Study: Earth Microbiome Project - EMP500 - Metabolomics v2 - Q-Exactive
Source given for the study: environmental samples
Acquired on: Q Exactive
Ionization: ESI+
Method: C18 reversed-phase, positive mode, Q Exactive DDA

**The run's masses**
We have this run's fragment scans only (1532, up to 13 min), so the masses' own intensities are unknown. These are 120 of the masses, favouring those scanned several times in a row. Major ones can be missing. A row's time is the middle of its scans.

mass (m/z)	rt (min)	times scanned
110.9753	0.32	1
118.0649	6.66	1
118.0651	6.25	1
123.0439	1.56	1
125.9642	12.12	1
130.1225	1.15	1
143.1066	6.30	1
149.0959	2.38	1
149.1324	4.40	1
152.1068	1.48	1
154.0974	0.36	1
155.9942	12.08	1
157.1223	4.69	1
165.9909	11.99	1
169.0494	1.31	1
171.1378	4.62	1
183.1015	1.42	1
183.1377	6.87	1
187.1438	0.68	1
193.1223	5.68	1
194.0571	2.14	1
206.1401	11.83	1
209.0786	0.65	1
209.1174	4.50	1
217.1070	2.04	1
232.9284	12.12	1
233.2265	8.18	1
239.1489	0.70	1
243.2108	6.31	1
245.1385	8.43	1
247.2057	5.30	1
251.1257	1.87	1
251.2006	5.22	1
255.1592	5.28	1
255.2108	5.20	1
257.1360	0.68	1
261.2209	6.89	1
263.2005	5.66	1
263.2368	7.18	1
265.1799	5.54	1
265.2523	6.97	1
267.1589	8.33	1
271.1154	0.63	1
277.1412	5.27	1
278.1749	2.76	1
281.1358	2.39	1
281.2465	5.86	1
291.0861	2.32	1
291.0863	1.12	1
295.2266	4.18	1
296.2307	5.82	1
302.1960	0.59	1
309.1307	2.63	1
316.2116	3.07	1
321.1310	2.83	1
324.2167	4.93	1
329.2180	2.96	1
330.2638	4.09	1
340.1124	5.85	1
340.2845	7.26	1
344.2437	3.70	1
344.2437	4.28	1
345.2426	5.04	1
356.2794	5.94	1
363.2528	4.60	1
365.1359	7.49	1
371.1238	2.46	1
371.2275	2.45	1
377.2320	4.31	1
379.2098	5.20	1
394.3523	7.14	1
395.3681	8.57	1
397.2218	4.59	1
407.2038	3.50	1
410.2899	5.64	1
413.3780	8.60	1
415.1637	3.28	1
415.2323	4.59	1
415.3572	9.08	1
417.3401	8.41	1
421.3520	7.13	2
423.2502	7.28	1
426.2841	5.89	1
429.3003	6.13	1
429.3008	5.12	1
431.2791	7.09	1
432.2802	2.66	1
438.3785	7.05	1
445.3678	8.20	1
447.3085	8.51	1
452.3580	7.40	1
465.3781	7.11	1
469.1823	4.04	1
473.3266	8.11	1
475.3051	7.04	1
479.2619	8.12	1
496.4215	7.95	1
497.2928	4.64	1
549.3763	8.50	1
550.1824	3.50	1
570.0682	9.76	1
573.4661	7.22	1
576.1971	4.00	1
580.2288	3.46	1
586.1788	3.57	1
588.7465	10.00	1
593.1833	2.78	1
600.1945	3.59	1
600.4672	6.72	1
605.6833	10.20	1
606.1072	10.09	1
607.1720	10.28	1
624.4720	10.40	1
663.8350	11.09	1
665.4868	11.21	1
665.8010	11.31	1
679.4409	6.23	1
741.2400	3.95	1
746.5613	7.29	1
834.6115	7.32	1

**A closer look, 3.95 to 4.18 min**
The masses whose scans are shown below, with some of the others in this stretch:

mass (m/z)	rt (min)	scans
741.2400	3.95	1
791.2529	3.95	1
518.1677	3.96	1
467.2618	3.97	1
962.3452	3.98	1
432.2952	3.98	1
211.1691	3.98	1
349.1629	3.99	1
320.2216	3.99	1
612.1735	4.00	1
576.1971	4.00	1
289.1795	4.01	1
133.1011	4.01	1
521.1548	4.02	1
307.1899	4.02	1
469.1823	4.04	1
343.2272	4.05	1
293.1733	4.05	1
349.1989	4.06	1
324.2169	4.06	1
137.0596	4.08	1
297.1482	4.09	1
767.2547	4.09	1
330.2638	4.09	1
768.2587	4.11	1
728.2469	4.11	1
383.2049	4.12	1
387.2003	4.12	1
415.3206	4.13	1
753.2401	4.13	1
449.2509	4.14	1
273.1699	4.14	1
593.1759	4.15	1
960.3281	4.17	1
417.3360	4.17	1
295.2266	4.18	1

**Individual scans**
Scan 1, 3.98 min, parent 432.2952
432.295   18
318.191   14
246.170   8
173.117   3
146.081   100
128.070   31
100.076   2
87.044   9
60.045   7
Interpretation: Precursor ion composition C22H42NO7+; no structure assigned.
Assigned peaks:
60.045 = C2H6NO+
87.044 = C4H7O2+
128.070 = C6H10NO2+
146.081 = C6H12NO3+
246.170 = C12H24NO4+
318.191 = C15H28NO6+
432.295 = precursor

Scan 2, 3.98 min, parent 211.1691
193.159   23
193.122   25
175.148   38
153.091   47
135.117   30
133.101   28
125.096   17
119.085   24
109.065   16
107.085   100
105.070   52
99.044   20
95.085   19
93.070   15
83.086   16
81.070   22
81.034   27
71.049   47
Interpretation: C13H23O2+; most likely C13H22O2 as [M+H]+. No structure assigned.
Ranked candidates for C13H22O2 [M+H]+:
CC(=O)CCC=C(C)CCC(=O)C(C)C (in silico) 0.09
C=C1CCC(O)C(C)(C)C1CCC(C)=O 0.07
4-(4-hydroxy-2,6,6-trimethylcyclohexen-1-yl)butan-2-one, CC(=O)CCC1=C(C)CC(O)CC1(C)C 0.04
not listed 0.80
Assigned peaks:
71.049 = C4H7O+
81.034 = C5H5O+
81.070 = C6H9+
83.086 = C6H11+
93.070 = C7H9+
95.085 = C7H11+
99.044 = C5H7O2+
105.070 = C8H9+
107.085 = C8H11+
109.065 = C7H9O+
125.096 = C8H13O+
133.101 = C10H13+
135.117 = C10H15+
153.091 = C9H13O2+
175.148 = C13H19+
193.159 = C13H21O+

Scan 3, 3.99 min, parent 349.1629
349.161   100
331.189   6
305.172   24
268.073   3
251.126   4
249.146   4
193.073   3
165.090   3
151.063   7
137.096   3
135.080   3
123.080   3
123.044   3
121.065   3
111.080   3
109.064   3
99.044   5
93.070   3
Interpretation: Ion formula probably C17H26NaO6+.
Assigned peaks:
93.070 = C7H9+
99.044 = C5H7O2+
109.064 = C7H9O+
111.080 = C7H11O+
121.065 = C8H9O+
123.044 = C7H7O2+
123.080 = C8H11O+
135.080 = C9H11O+
137.096 = C9H13O+
165.090 = C10H13O2+
249.146 = C13H22NaO3+
251.126 = C12H20NaO4+
305.172 = C16H26NaO4+
349.161 = precursor

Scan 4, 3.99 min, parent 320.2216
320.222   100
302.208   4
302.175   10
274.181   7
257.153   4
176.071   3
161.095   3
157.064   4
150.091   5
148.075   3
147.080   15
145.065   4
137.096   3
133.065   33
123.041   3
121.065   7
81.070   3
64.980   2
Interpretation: Composition C19H30NO3+; not identified further.
Ranked candidates for C19H29NO3 [M+H]+:
CCCCCC=CCCCNC(Cc1ccc(O)cc1)C(=O)O 0.15
not listed 0.85
Assigned peaks:
81.070 = C6H9+
121.065 = C8H9O+
133.065 = C9H9O+
137.096 = C9H13O+
145.065 = C10H9O+
147.080 = C10H11O+
148.075 = C9H10NO+
150.091 = C9H12NO+
157.064 = C11H9O+
161.095 = C11H13O+
176.071 = C10H10NO2+
257.153 = C17H21O2+
274.181 = C17H24NO2+
320.222 = precursor

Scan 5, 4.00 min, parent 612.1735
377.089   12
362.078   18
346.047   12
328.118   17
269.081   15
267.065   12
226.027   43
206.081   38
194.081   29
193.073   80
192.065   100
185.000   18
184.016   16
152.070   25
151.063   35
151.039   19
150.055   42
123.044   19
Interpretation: Fragments with one fitting formula: 152.070 C8H10NO2+, 123.044 C7H7O2+. Ranked ion formulas (unconfirmed): C34H27N3NaO7+ 0.10. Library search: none.

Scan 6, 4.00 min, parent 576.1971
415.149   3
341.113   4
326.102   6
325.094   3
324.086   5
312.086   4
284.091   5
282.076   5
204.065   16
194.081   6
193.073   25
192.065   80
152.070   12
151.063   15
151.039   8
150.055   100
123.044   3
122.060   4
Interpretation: [M+H]+ of C30H29N3O9; a weak lead is CC(=O)NC=Cc1ccc2c(c1)OC(c1ccc3c(c1)OC(c1ccc(O)c(O)c1)C(NC(C)=O)O3)C(NC(C)=O)O2 or something close to it.
Ranked candidates for C30H29N3O9 [M+H]+:
CC(=O)NC=Cc1ccc2c(c1)OC(c1ccc3c(c1)OC(c1ccc(O)c(O)c1)C(NC(C)=O)O3)C(NC(C)=O)O2 0.37
CC(=O)NC=Cc1ccc2c(c1)OC(NC(C)=O)C(c1ccc3c(c1)OC(NC(C)=O)C(c1ccc(O)c(O)c1)O3)O2 (in silico) 0.03
not listed 0.60
Assigned peaks:
150.055 = C8H8NO2+
151.039 = C8H7O3+
151.063 = C8H9NO2+•
152.070 = C8H10NO2+
192.065 = C10H10NO3+
193.073 = C10H11NO3+•
194.081 = C10H12NO3+
204.065 = C11H10NO3+
282.076 = C16H12NO4+
284.091 = C16H14NO4+
324.086 = C18H14NO5+
326.102 = C18H16NO5+

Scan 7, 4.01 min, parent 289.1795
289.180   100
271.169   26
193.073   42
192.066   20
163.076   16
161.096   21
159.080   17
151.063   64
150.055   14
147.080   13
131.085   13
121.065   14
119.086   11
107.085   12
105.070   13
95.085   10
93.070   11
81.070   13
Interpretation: Composition C18H25O3+; not identified further.
Ranked candidates for C18H26O4 [M+H-H2O]+:
CCC1C(=O)C=CC1C=CC(O)CC=CCCCCC(=O)O 0.04
CCC1C=CC(=O)C1C=CC(O)CC=CCCCCC(=O)O 0.04
not listed 0.92
Assigned peaks:
81.070 = C6H9+
93.070 = C7H9+
95.085 = C7H11+
105.070 = C8H9+
107.085 = C8H11+
119.086 = C9H11+
121.065 = C8H9O+
131.085 = C10H11+
147.080 = C10H11O+
159.080 = C11H11O+
161.096 = C11H13O+
163.076 = C10H11O2+
271.169 = C18H23O2+
289.180 = precursor

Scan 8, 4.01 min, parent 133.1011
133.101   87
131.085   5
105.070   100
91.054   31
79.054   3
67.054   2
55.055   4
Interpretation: Composition C10H13+; not identified further. May be an in-source fragment.
Assigned peaks:
91.054 = C7H7+
105.070 = C8H9+
133.101 = precursor

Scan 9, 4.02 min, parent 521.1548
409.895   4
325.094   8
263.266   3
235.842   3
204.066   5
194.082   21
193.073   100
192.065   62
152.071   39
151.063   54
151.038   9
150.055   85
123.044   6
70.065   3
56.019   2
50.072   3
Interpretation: Fragments with one fitting formula: 152.071 C8H10NO2+, 123.044 C7H7O2+. Ranked ion formulas (unconfirmed): C27H25N2O9+ 0.28. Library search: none.

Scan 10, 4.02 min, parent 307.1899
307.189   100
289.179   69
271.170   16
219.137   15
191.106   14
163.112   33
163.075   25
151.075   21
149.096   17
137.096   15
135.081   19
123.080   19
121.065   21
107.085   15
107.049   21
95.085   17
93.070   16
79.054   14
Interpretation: Composition C18H27O4+; not identified further. A better scan would help confirm this.
Assigned peaks:
79.054 = C6H7+
93.070 = C7H9+
95.085 = C7H11+
107.049 = C7H7O+
107.085 = C8H11+
121.065 = C8H9O+
123.080 = C8H11O+
135.081 = C9H11O+
137.096 = C9H13O+
149.096 = C10H13O+
151.075 = C9H11O2+
163.075 = C10H11O2+
163.112 = C11H15O+
191.106 = C12H15O2+
219.137 = C14H19O2+
271.170 = C18H23O2+
289.179 = C18H25O3+
307.189 = precursor

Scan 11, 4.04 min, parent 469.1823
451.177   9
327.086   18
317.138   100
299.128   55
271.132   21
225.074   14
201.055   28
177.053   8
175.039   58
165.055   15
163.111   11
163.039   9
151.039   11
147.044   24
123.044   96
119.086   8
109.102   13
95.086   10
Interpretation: Fragments with one fitting formula: 163.111 C11H15O+, 123.044 C7H7O2+, 119.086 C9H11+, 109.102 C8H13+, 95.086 C7H11+. Ranked ion formulas (unconfirmed): C21H29N2O10+ 0.26; C24H30NaO8+ 0.08. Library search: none.

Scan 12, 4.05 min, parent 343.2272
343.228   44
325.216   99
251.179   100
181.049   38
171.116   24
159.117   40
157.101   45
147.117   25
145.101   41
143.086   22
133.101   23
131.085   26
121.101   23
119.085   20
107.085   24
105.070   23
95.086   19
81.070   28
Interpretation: Composition C22H31O3+; not identified further.
Assigned peaks:
81.070 = C6H9+
95.086 = C7H11+
105.070 = C8H9+
107.085 = C8H11+
119.085 = C9H11+
131.085 = C10H11+
133.101 = C10H13+
143.086 = C11H11+
145.101 = C11H13+
147.117 = C11H15+
157.101 = C12H13+
159.117 = C12H15+
171.116 = C13H15+
251.179 = C19H23+
325.216 = C22H29O2+
343.228 = precursor

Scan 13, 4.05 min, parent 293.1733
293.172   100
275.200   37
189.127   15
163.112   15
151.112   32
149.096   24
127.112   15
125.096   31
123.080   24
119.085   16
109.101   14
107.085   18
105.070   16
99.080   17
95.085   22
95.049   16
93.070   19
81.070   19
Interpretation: Fragments with one fitting formula: 163.112 C11H15O+, 151.112 C10H15O+, 149.096 C10H13O+, 127.112 C8H15O+, 125.096 C8H13O+, 123.080 C8H11O+, 119.085 C9H11+, 109.101 C8H13+, 107.085 C8H11+, 105.070 C8H9+, 99.080 C6H11O+, 95.085 C7H11+, 95.049 C6H7O+, 93.070 C7H9+, 81.070 C6H9+. Formula: undetermined. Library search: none.

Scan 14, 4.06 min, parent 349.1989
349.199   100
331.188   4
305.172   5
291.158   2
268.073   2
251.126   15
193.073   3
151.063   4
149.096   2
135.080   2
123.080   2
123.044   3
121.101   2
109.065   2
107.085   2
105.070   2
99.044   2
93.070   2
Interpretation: Ion formula probably C18H30NaO5+.
Assigned peaks:
93.070 = C7H9+
99.044 = C5H7O2+
105.070 = C8H9+
107.085 = C8H11+
109.065 = C7H9O+
123.044 = C7H7O2+
123.080 = C8H11O+
135.080 = C9H11O+
149.096 = C10H13O+
251.126 = C12H20NaO4+
291.158 = C15H24NaO4+
305.172 = C16H26NaO4+
331.188 = C18H28NaO4+
349.199 = precursor

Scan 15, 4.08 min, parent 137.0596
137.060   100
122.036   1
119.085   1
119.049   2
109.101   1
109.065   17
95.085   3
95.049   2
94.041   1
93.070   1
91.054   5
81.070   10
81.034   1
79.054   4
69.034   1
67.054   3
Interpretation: Composition C8H9O2+; not identified further.
Assigned peaks:
67.054 = C5H7+
69.034 = C4H5O+
79.054 = C6H7+
81.034 = C5H5O+
81.070 = C6H9+
91.054 = C7H7+
93.070 = C7H9+
95.049 = C6H7O+
109.065 = C7H9O+
119.049 = C8H7O+
137.060 = precursor

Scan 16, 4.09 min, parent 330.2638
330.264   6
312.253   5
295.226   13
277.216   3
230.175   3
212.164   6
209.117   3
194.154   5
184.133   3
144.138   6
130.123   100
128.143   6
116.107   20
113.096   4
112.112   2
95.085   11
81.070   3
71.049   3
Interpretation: Composition C18H36NO4+; not identified further.
Assigned peaks:
95.085 = C7H11+
113.096 = C7H13O+
116.107 = C6H14NO+
128.143 = C8H18N+
130.123 = C7H16NO+
144.138 = C8H18NO+
212.164 = C12H22NO2+
295.226 = C18H31O3+
312.253 = C18H34NO3+
330.264 = precursor

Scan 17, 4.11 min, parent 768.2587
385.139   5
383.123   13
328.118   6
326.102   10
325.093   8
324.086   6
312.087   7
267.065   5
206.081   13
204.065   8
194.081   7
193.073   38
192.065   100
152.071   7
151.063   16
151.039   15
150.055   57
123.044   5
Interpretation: Fragments with one fitting formula: 152.071 C8H10NO2+, 123.044 C7H7O2+. Formula: undetermined. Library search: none.

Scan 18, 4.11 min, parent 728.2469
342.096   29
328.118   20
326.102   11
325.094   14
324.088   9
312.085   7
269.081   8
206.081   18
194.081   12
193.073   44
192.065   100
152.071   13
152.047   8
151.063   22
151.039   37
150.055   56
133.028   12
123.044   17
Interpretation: Fragments with one fitting formula: 152.071 C8H10NO2+, 123.044 C7H7O2+. Formula: undetermined. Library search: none.

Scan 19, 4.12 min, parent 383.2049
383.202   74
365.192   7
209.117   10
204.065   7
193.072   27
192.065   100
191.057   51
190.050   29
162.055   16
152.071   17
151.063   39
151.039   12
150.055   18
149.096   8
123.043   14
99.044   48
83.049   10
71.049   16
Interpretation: Fragments with one fitting formula: 152.071 C8H10NO2+, 149.096 C10H13O+, 99.044 C5H7O2+, 83.049 C5H7O+, 71.049 C4H7O+. Formula: undetermined. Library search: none.

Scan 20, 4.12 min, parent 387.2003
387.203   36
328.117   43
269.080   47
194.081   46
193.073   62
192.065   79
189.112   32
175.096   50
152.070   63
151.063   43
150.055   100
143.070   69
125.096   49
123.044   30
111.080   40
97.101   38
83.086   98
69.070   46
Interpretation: C19H31O8+; most likely C19H30O8 as [M+H]+. No structure assigned. A better scan would help confirm this.
Assigned peaks:
69.070 = C5H9+
83.086 = C6H11+
97.101 = C7H13+
111.080 = C7H11O+
123.044 = C7H7O2+
125.096 = C8H13O+
143.070 = C7H11O3+
175.096 = C8H15O4+
189.112 = C9H17O4+
387.203 = precursor

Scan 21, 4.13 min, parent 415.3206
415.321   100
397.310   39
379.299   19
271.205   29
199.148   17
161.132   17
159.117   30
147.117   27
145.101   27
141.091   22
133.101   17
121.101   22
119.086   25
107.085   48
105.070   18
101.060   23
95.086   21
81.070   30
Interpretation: Composition C27H43O3+; not identified further.
Assigned peaks:
81.070 = C6H9+
95.086 = C7H11+
101.060 = C5H9O2+
105.070 = C8H9+
107.085 = C8H11+
119.086 = C9H11+
133.101 = C10H13+
141.091 = C8H13O2+
145.101 = C11H13+
147.117 = C11H15+
159.117 = C12H15+
161.132 = C12H17+
199.148 = C15H19+
271.205 = C19H27O+
379.299 = C27H39O+
397.310 = C27H41O2+
415.321 = precursor

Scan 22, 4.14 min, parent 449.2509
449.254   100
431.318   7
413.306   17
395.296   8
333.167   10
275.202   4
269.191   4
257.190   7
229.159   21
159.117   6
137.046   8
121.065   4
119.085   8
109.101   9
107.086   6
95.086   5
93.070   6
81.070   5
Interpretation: Fragments with one fitting formula: 159.117 C12H15+, 137.046 C5H5N4O+, 121.065 C8H9O+, 119.085 C9H11+, 109.101 C8H13+, 107.086 C8H11+, 95.086 C7H11+, 93.070 C7H9+, 81.070 C6H9+. Formula: undetermined. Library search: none.

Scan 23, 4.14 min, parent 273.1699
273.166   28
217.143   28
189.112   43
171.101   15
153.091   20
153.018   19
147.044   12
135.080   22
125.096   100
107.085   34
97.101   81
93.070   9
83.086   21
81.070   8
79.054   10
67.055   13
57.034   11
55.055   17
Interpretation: C14H25O5+; most likely C14H24O5 as [M+H]+. No structure assigned.
Assigned peaks:
55.055 = C4H7+
57.034 = C3H5O+
67.055 = C5H7+
79.054 = C6H7+
81.070 = C6H9+
83.086 = C6H11+
93.070 = C7H9+
97.101 = C7H13+
107.085 = C8H11+
125.096 = C8H13O+
135.080 = C9H11O+
147.044 = C9H7O2+
153.091 = C9H13O2+
171.101 = C9H15O3+
189.112 = C9H17O4+
217.143 = C11H21O4+
273.166 = precursor

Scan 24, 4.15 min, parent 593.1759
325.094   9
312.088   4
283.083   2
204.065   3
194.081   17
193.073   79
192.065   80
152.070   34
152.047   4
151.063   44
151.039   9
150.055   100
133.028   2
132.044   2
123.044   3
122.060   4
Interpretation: Fragments with one fitting formula: 152.070 C8H10NO2+. Ranked ion formulas (unconfirmed): C30H29N2O11+ 0.25. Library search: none.

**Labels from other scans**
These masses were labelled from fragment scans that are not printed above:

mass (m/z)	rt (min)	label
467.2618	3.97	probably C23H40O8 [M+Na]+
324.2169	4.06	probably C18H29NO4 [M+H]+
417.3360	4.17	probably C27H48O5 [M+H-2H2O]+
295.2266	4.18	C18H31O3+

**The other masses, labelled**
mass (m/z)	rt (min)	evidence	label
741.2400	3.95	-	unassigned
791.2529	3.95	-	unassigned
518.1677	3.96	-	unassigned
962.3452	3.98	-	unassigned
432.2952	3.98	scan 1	C22H42NO7+
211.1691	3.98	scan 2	probably C13H22O2 [M+H]+
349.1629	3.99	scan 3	tentatively C17H26NaO6+
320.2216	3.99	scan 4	C19H30NO3+
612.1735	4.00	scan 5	unassigned
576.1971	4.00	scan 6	tentatively CC(=O)NC=Cc1ccc2c(c1)OC(c1ccc3c(c1)OC(c1ccc(O)c(O)c1)C(NC(C)=O)O3)C(NC(C)=O)O2 or an isomer, C30H29N3O9 [M+H]+
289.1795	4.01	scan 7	C18H25O3+
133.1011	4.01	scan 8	C10H13+
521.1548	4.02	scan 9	unassigned
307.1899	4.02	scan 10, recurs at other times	probably C18H27O4+ (perhaps background, or a peak's tail)
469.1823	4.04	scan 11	unassigned
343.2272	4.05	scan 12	C22H31O3+
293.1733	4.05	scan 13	unassigned
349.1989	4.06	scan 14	tentatively C18H30NaO5+
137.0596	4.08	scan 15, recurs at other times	C8H9O2+ (perhaps background, or a peak's tail)
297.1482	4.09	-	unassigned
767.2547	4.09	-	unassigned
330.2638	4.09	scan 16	C18H36NO4+
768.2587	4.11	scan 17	unassigned
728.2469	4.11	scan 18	unassigned
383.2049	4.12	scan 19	unassigned
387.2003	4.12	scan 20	probably C19H30O8 [M+H]+
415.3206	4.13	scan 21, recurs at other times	C27H43O3+ (perhaps background, or a peak's tail)
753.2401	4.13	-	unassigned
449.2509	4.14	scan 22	unassigned
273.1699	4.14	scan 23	probably C14H24O5 [M+H]+
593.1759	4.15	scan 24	unassigned
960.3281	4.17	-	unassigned